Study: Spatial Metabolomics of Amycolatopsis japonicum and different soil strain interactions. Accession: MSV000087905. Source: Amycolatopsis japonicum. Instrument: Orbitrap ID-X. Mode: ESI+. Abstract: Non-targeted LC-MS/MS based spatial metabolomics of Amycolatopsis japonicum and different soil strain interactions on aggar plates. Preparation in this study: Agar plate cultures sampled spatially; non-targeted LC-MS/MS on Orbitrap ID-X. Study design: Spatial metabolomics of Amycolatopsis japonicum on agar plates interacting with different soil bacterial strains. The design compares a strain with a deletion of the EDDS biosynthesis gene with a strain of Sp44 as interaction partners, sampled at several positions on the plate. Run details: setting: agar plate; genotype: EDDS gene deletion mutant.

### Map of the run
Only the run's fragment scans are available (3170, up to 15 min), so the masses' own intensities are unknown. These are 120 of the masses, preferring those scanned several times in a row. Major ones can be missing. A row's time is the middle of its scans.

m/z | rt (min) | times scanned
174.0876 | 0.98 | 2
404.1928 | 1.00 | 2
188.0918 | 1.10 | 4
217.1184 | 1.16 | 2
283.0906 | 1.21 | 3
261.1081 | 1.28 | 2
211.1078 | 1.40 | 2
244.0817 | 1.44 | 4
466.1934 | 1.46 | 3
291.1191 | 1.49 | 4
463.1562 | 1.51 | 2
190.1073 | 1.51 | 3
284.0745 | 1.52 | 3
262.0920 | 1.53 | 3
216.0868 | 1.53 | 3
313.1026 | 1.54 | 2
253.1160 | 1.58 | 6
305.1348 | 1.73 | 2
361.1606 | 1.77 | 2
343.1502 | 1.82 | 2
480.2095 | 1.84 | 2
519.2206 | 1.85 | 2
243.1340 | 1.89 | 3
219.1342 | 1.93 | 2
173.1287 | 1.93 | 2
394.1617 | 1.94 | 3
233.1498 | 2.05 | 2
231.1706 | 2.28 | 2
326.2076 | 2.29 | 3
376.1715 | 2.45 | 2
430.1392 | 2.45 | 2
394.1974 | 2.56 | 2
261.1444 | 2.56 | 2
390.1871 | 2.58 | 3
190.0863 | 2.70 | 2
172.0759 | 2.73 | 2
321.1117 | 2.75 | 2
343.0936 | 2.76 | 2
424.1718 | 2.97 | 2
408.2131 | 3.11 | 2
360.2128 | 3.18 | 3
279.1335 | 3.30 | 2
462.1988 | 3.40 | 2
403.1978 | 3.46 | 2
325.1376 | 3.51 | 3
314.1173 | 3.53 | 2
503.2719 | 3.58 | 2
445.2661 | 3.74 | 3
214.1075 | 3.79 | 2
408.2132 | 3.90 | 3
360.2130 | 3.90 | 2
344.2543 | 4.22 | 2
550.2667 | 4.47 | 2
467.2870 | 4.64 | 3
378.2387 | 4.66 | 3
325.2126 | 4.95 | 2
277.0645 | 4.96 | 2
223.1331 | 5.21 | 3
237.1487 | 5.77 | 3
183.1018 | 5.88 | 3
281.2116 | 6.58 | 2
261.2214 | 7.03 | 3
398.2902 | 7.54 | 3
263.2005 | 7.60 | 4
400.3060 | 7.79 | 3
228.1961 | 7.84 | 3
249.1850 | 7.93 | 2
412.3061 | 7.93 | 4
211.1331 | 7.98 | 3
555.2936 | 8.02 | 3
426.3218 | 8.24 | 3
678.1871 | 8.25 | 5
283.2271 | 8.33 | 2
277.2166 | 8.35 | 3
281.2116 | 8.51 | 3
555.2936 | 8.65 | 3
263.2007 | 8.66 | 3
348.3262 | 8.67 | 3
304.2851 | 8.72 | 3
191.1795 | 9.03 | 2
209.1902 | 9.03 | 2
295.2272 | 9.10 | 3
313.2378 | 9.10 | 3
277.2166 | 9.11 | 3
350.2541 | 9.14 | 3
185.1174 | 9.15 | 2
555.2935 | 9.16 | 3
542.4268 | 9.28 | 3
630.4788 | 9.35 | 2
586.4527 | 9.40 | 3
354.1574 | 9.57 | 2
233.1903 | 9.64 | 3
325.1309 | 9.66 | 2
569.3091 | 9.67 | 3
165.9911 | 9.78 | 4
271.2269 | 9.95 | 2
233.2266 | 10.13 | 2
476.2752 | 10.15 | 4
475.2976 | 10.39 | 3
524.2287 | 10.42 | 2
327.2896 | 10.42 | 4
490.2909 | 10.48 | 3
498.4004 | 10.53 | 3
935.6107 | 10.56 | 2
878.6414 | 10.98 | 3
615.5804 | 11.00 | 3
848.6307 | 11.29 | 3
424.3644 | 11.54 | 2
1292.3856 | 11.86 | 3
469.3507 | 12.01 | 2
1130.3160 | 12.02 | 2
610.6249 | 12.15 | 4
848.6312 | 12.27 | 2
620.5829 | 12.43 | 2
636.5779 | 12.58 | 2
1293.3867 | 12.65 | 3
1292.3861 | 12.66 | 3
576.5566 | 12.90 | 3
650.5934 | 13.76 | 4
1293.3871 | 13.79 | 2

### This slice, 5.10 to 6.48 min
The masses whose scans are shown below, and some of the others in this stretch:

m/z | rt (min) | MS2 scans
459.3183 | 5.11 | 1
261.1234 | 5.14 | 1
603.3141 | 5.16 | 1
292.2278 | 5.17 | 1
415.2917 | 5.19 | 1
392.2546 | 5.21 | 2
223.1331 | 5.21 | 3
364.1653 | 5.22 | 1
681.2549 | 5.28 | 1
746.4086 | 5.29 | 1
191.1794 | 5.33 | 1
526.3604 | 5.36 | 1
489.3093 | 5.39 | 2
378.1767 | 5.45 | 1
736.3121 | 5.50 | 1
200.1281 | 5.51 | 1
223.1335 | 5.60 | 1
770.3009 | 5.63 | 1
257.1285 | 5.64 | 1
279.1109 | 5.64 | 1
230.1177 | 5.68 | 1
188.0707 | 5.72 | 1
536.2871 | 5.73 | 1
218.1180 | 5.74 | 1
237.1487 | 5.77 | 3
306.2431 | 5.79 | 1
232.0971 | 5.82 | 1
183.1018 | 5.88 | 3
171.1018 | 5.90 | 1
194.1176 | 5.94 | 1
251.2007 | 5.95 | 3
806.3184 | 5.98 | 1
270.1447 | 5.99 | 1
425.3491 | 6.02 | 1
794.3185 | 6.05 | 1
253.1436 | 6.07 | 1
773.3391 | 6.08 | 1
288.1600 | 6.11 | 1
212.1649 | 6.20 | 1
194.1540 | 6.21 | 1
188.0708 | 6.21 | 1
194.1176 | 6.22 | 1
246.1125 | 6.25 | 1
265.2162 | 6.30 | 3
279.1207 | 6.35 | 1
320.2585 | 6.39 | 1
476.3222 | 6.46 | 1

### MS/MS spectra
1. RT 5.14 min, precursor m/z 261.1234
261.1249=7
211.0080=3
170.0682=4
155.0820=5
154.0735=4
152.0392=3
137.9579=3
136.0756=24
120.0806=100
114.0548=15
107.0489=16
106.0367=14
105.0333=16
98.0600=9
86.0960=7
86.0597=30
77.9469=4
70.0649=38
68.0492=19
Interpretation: Likely formula C14H16N2O3 ([M+H]+, ion C14H17N2O3+). Estimated probability 0.93. Class: Carboxylic acids and derivatives.
Fragment ions:
- 68.0492 C4H6N+
- 70.0649 C4H8N+
- 86.0597 C4H8NO+
- 86.0960 C5H12N+
- 98.0600 C5H8NO+
- 105.0333 C7H5O+
- 107.0489 C7H7O+
- 114.0548 C5H8NO2+
- 120.0806 C8H10N+
- 136.0756 C8H10NO+
- 155.0820 C7H11N2O2+
- 261.1249 precursor

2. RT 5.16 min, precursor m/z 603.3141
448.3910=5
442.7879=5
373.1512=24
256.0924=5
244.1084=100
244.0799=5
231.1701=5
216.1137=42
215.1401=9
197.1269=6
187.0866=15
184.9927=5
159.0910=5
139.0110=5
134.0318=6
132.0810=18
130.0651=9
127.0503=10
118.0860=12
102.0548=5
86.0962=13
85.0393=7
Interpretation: Best ion formula, uncertain: C29H43N6O8+. Estimated probability 0.70.
Fragment ions:
- 85.0393 C3H5N2O+
- 86.0962 C5H12N+
- 102.0548 C4H8NO2+
- 118.0860 C5H12NO2+
- 127.0503 C5H7N2O2+
- 130.0651 C9H8N+
- 132.0810 C9H10N+
- 159.0910 C10H11N2+
- 187.0866 C11H11N2O+
- 216.1137 C12H14N3O+
- 231.1701 C11H23N2O3+
- 244.1084 C13H14N3O2+
- 256.0924 C10H14N3O5+
- 373.1512 C18H21N4O5+

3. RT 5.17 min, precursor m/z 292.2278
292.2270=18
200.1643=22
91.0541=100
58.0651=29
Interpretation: Likely formula C18H30NO2 ([M]+, ion C18H30NO2+). Estimated probability 0.92. Class: Benzene and substituted derivatives.
Ranked candidates for C18H30NO2 [M]+:
- C[N+](C)(CCCCCCCCC(=O)O)Cc1ccccc1 (in silico), p=13%
- not listed, p=87%
Fragment ions:
- 58.0651 C3H8N+
- 91.0541 C7H7+
- 200.1643 C11H22NO2+
- 292.2270 precursor

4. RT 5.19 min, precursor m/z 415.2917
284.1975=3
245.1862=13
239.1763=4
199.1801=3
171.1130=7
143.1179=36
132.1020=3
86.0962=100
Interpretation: Likely formula C20H38N4O5 ([M+H]+, ion C20H39N4O5+). Estimated probability 0.99. Class: Polypeptides.
Fragment ions:
- 86.0962 C5H12N+
- 143.1179 C7H15N2O+
- 171.1130 C8H15N2O2+
- 245.1862 C12H25N2O3+

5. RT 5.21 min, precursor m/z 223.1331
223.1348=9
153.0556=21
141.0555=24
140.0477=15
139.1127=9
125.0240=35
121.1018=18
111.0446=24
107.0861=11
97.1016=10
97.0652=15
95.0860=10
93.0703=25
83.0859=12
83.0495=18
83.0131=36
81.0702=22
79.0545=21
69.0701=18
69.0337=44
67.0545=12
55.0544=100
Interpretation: Ion formula C13H19O3+; adduct and structure open. Estimated probability 1.00.
Fragment ions:
- 55.0544 C4H7+
- 67.0545 C5H7+
- 69.0337 C4H5O+
- 69.0701 C5H9+
- 79.0545 C6H7+
- 81.0702 C6H9+
- 83.0131 C4H3O2+
- 83.0495 C5H7O+
- 83.0859 C6H11+
- 93.0703 C7H9+
- 95.0860 C7H11+
- 97.0652 C6H9O+
- 97.1016 C7H13+
- 107.0861 C8H11+
- 111.0446 C6H7O2+
- 121.1018 C9H13+
- 125.0240 C6H5O3+
- 141.0555 C7H9O3+
- 223.1348 precursor

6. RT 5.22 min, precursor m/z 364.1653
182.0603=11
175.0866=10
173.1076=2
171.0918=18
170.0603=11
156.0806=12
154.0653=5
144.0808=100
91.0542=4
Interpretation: Likely formula C21H21N3O3 ([M+H]+, ion C21H22N3O3+). Estimated probability 1.00. Class: Carboxylic acids and derivatives.
Ranked candidates for C21H21N3O3 [M+H]+:
- O=C(O)C(Cc1ccccc1)NC(=O)C1Cc2c([nH]c3ccccc23)CN1 (in silico), p=15%
- O=C(O)C(Cc1ccccc1)NC(=O)N1CCc2c([nH]c3ccccc23)C1, p=4%
- not listed, p=81%
Fragment ions:
- 144.0808 C10H10N+
- 154.0653 C11H8N+
- 156.0806 C11H10N+
- 170.0603 C11H8NO+
- 171.0918 C11H11N2+
- 175.0866 C10H11N2O+
- 182.0603 C12H8NO+

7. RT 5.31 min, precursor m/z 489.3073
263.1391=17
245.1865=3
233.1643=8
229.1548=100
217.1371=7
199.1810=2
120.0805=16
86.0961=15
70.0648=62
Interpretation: Ion formula C26H41N4O5+; adduct and structure open. Estimated probability 0.91. Class: Polypeptides.
Fragment ions:
- 70.0648 C4H8N+
- 86.0961 C5H12N+
- 120.0805 C8H10N+
- 229.1548 C11H21N2O3+
- 233.1643 C14H21N2O+
- 263.1391 C14H19N2O3+

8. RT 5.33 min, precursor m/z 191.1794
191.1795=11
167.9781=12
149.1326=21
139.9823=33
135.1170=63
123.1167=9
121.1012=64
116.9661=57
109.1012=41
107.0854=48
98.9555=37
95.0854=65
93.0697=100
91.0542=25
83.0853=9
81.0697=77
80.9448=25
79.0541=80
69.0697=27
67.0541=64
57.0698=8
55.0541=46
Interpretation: Ion formula C14H23+; adduct and structure open. Estimated probability 1.00.
Fragment ions:
- 55.0541 C4H7+
- 57.0698 C4H9+
- 67.0541 C5H7+
- 69.0697 C5H9+
- 79.0541 C6H7+
- 81.0697 C6H9+
- 83.0853 C6H11+
- 91.0542 C7H7+
- 93.0697 C7H9+
- 95.0854 C7H11+
- 107.0854 C8H11+
- 109.1012 C8H13+
- 121.1012 C9H13+
- 123.1167 C9H15+
- 135.1170 C10H15+
- 149.1326 C11H17+
- 191.1795 precursor

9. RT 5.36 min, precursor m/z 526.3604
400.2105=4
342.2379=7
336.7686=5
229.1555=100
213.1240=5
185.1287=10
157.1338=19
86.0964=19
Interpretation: Likely formula C26H47N5O6 ([M+H]+, ion C26H48N5O6+).

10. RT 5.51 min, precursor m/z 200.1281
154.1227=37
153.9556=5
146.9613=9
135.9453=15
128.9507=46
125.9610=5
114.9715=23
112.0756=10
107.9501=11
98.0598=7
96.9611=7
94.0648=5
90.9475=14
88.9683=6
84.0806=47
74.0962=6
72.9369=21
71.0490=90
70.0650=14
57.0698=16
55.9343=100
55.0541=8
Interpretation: Likely formula C10H17NO3 ([M+H]+, ion C10H18NO3+). Some main peaks are unassigned, so the spectrum may be mixed.

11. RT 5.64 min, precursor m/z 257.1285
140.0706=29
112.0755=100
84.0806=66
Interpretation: Ion formula C15H17N2O2+; adduct and structure open. Estimated probability 1.00.
Fragment ions:
- 84.0806 C5H10N+
- 112.0755 C6H10NO+
- 140.0706 C7H10NO2+

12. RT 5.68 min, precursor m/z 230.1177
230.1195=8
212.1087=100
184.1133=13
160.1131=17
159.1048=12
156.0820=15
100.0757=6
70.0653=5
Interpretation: Best ion formula, uncertain: C14H16NO2+. Another ion of the same compound would help confirm this.

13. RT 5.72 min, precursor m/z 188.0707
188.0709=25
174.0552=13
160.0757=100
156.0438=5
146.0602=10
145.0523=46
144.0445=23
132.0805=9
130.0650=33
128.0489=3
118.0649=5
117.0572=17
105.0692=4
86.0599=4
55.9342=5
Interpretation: Ion formula C11H10NO2+; adduct and structure open. Estimated probability 0.99.
Fragment ions:
- 105.0692 C8H9+
- 117.0572 C8H7N+•
- 118.0649 C8H8N+
- 130.0650 C9H8N+
- 132.0805 C9H10N+
- 144.0445 C9H6NO+
- 145.0523 C9H7NO+•
- 146.0602 C9H8NO+
- 156.0438 C10H6NO+
- 160.0757 C10H10NO+
- 174.0552 C10H8NO2+
- 188.0709 precursor

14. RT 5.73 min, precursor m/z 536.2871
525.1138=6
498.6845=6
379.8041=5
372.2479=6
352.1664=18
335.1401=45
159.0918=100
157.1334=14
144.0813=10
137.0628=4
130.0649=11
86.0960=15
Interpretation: Likely formula C29H37N5O5 ([M+H]+, ion C29H38N5O5+). Estimated probability 0.79.
Fragment ions:
- 86.0960 C5H12N+
- 130.0649 C9H8N+
- 144.0813 C10H10N+
- 157.1334 C8H17N2O+
- 159.0918 C10H11N2+

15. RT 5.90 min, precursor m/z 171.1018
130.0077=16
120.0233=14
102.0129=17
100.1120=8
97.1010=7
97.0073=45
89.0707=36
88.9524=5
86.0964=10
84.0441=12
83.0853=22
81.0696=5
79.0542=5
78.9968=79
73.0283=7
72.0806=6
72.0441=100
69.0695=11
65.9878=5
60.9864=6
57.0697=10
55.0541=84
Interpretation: Ion formula C9H15O3+; adduct and structure open. Some main peaks are unassigned, so the spectrum may be mixed.

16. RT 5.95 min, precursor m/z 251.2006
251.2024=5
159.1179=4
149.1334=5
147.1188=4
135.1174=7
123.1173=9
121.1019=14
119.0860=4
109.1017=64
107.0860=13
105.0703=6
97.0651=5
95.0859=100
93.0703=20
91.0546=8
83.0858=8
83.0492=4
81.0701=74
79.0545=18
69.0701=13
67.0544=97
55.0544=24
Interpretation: Ion formula C16H27O2+; adduct and structure open. Estimated probability 1.00. Class: Fatty Acyls.
Fragment ions:
- 55.0544 C4H7+
- 67.0544 C5H7+
- 69.0701 C5H9+
- 79.0545 C6H7+
- 81.0701 C6H9+
- 83.0858 C6H11+
- 91.0546 C7H7+
- 93.0703 C7H9+
- 95.0859 C7H11+
- 97.0651 C6H9O+
- 105.0703 C8H9+
- 107.0860 C8H11+
- 109.1017 C8H13+
- 121.1019 C9H13+
- 123.1173 C9H15+
- 135.1174 C10H15+
- 251.2024 precursor

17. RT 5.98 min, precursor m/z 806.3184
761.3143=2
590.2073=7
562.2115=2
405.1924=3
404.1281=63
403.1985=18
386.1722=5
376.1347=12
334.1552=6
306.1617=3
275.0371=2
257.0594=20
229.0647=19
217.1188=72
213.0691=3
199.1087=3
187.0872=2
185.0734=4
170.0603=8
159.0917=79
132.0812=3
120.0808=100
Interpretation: Best ion formula, uncertain: C39H48N7O10S+. Estimated probability 0.71.
Fragment ions:
- 120.0808 C8H10N+
- 159.0917 C10H11N2+
- 170.0603 C11H8NO+
- 386.1722 C21H20N7O+
- 590.2073 C30H32N5O6S+

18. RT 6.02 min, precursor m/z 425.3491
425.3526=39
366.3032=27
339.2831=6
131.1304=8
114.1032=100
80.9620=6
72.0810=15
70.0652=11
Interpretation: By mass alone: 72.0810 C4H10N+, 70.0652 C4H8N+. Formula candidates: C23H45N4O3+, score 0.25. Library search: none.

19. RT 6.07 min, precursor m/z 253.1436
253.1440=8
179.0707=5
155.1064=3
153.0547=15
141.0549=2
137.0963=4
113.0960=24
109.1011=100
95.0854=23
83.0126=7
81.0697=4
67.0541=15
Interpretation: Likely formula C14H20O4 ([M+H]+, ion C14H21O4+). Estimated probability 0.86.
Ranked candidates for C14H20O4 [M+H]+:
- 4-hydroxy-3-methyl-6-[(5R)-5-methyl-6-oxoheptyl]pyran-2-one, CC(=O)C(C)CCCCc1cc(O)c(C)c(=O)o1, p=44%
- not listed, p=56%
Fragment ions:
- 67.0541 C5H7+
- 81.0697 C6H9+
- 83.0126 C4H3O2+
- 95.0854 C7H11+
- 109.1011 C8H13+
- 113.0960 C7H13O+
- 153.0547 C8H9O3+
- 179.0707 C10H11O3+
- 253.1440 precursor

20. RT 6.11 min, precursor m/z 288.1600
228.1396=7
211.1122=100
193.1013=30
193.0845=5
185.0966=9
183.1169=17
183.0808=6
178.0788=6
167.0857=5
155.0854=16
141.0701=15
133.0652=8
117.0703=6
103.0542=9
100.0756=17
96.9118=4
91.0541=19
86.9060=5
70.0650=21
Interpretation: Ion formula C17H22NO3+; adduct and structure open. Estimated probability 1.00.
Fragment ions:
- 70.0650 C4H8N+
- 91.0541 C7H7+
- 100.0756 C5H10NO+
- 103.0542 C8H7+
- 117.0703 C9H9+
- 133.0652 C9H9O+
- 141.0701 C11H9+
- 155.0854 C12H11+
- 167.0857 C13H11+
- 183.0808 C13H11O+
- 183.1169 C14H15+
- 185.0966 C13H13O+
- 193.1013 C15H13+
- 211.1122 C15H15O+

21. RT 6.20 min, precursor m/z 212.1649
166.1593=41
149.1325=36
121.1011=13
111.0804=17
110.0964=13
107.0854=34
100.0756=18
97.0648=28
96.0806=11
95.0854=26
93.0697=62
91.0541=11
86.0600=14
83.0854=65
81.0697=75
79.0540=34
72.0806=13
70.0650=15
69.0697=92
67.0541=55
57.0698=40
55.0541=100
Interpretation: Ion formula C12H22NO2+; adduct and structure open. Estimated probability 1.00.
Ranked candidates:
- 12-amino-12-oxododecanoic acid, NC(=O)CCCCCCCCCCC(=O)O as [M+H-H2O]+ (in silico), p=6%
- azacyclotridecane-2,13-dione, O=C1CCCCCCCCCCC(=O)N1 as [M+H]+, p=6%
- not listed, p=88%
Fragment ions:
- 55.0541 C4H7+
- 57.0698 C4H9+
- 67.0541 C5H7+
- 69.0697 C5H9+
- 70.0650 C4H8N+
- 72.0806 C4H10N+
- 79.0540 C6H7+
- 81.0697 C6H9+
- 83.0854 C6H11+
- 86.0600 C4H8NO+
- 91.0541 C7H7+
- 93.0697 C7H9+
- 95.0854 C7H11+
- 96.0806 C6H10N+
- 97.0648 C6H9O+
- 100.0756 C5H10NO+
- 107.0854 C8H11+
- 110.0964 C7H12N+
- 111.0804 C7H11O+
- 121.1011 C9H13+
- 149.1325 C11H17+
- 166.1593 C11H20N+

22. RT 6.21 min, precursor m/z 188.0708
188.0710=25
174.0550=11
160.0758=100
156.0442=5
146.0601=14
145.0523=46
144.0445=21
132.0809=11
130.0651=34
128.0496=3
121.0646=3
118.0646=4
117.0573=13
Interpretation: Ion formula C11H10NO2+; adduct and structure open. Estimated probability 0.99.
Fragment ions:
- 117.0573 C8H7N+•
- 130.0651 C9H8N+
- 132.0809 C9H10N+
- 144.0445 C9H6NO+
- 145.0523 C9H7NO+•
- 146.0601 C9H8NO+
- 156.0442 C10H6NO+
- 160.0758 C10H10NO+
- 174.0550 C10H8NO2+
- 188.0710 precursor

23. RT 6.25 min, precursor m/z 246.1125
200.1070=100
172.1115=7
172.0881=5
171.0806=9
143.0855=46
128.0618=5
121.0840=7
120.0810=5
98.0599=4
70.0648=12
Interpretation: Ion formula C14H16NO3+; adduct and structure open. Estimated probability 1.00.
Fragment ions:
- 70.0648 C4H8N+
- 98.0599 C5H8NO+
- 120.0810 C8H10N+
- 143.0855 C11H11+
- 171.0806 C12H11O+
- 172.1115 C12H14N+
- 200.1070 C13H14NO+

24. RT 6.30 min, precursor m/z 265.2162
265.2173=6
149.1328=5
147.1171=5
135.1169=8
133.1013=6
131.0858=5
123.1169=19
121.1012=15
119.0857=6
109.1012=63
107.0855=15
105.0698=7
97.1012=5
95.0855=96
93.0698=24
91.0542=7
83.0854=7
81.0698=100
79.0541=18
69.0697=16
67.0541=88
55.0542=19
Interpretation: Ion formula C17H29O2+; adduct and structure open. Estimated probability 1.00. Class: Fatty Acyls.
Fragment ions:
- 55.0542 C4H7+
- 67.0541 C5H7+
- 69.0697 C5H9+
- 79.0541 C6H7+
- 81.0698 C6H9+
- 83.0854 C6H11+
- 91.0542 C7H7+
- 93.0698 C7H9+
- 95.0855 C7H11+
- 97.1012 C7H13+
- 105.0698 C8H9+
- 107.0855 C8H11+
- 109.1012 C8H13+
- 119.0857 C9H11+
- 121.1012 C9H13+
- 123.1169 C9H15+
- 131.0858 C10H11+
- 133.1013 C10H13+
- 135.1169 C10H15+
- 147.1171 C11H15+
- 149.1328 C11H17+
- 265.2173 precursor

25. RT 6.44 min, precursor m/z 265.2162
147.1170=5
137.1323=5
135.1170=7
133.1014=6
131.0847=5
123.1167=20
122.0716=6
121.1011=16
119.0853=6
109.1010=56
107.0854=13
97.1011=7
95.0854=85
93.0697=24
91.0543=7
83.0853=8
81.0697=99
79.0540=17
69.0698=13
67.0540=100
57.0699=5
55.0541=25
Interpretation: Ion formula C17H29O2+; adduct and structure open. Estimated probability 1.00. Class: Fatty Acyls.
Fragment ions:
- 55.0541 C4H7+
- 57.0699 C4H9+
- 67.0540 C5H7+
- 69.0698 C5H9+
- 79.0540 C6H7+
- 81.0697 C6H9+
- 83.0853 C6H11+
- 91.0543 C7H7+
- 93.0697 C7H9+
- 95.0854 C7H11+
- 97.1011 C7H13+
- 107.0854 C8H11+
- 109.1010 C8H13+
- 119.0853 C9H11+
- 121.1011 C9H13+
- 123.1167 C9H15+
- 131.0847 C10H11+
- 133.1014 C10H13+
- 135.1170 C10H15+
- 137.1323 C10H17+
- 147.1170 C11H15+

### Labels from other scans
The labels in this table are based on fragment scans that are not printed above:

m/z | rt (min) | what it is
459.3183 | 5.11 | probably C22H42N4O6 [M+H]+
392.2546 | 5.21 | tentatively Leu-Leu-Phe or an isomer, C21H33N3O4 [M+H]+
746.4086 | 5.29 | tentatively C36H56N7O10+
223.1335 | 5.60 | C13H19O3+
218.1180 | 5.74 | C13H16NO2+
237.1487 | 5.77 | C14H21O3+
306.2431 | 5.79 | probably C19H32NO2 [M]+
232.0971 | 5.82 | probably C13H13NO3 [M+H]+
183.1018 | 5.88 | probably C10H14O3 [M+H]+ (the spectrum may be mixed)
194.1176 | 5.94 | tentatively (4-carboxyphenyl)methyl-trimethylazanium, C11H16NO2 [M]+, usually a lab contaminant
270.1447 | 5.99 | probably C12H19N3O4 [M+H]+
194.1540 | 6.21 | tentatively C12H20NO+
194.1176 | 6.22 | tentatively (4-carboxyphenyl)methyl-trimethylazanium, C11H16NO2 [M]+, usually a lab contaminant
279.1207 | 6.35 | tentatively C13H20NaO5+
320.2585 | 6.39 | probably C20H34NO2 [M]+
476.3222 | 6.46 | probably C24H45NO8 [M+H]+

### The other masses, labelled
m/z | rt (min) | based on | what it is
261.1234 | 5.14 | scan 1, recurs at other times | probably C14H16N2O3 [M+H]+ (perhaps background, or a peak's tail)
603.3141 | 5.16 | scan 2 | tentatively C29H43N6O8+
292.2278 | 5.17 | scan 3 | probably C18H30NO2 [M]+
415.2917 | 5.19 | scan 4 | probably C20H38N4O5 [M+H]+
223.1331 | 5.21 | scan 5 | C13H19O3+
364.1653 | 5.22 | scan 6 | probably C21H21N3O3 [M+H]+
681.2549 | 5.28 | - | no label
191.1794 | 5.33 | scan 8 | C14H23+
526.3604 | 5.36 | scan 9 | probably C26H47N5O6 [M+H]+
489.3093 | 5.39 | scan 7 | C26H41N4O5+
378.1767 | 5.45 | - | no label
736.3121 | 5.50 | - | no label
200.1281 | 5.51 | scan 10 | probably C10H17NO3 [M+H]+ (the spectrum may be mixed)
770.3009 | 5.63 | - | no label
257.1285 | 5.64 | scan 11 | C15H17N2O2+
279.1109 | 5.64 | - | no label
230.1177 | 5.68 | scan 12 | tentatively C14H16NO2+
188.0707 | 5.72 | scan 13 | C11H10NO2+
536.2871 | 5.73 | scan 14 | probably C29H37N5O5 [M+H]+
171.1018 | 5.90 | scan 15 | probably C9H15O3+ (the spectrum may be mixed)
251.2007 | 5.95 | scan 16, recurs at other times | C16H27O2+ (perhaps background, or a peak's tail)
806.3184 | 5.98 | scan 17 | tentatively C39H48N7O10S+
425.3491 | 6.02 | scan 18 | no label
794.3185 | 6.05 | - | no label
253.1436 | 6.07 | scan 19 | probably C14H20O4 [M+H]+
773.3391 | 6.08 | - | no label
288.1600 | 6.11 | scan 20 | C17H22NO3+
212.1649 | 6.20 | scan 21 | C12H22NO2+
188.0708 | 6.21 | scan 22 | C11H10NO2+
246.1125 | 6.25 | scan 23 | C14H16NO3+
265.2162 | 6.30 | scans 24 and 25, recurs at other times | C17H29O2+ (perhaps background, or a peak's tail)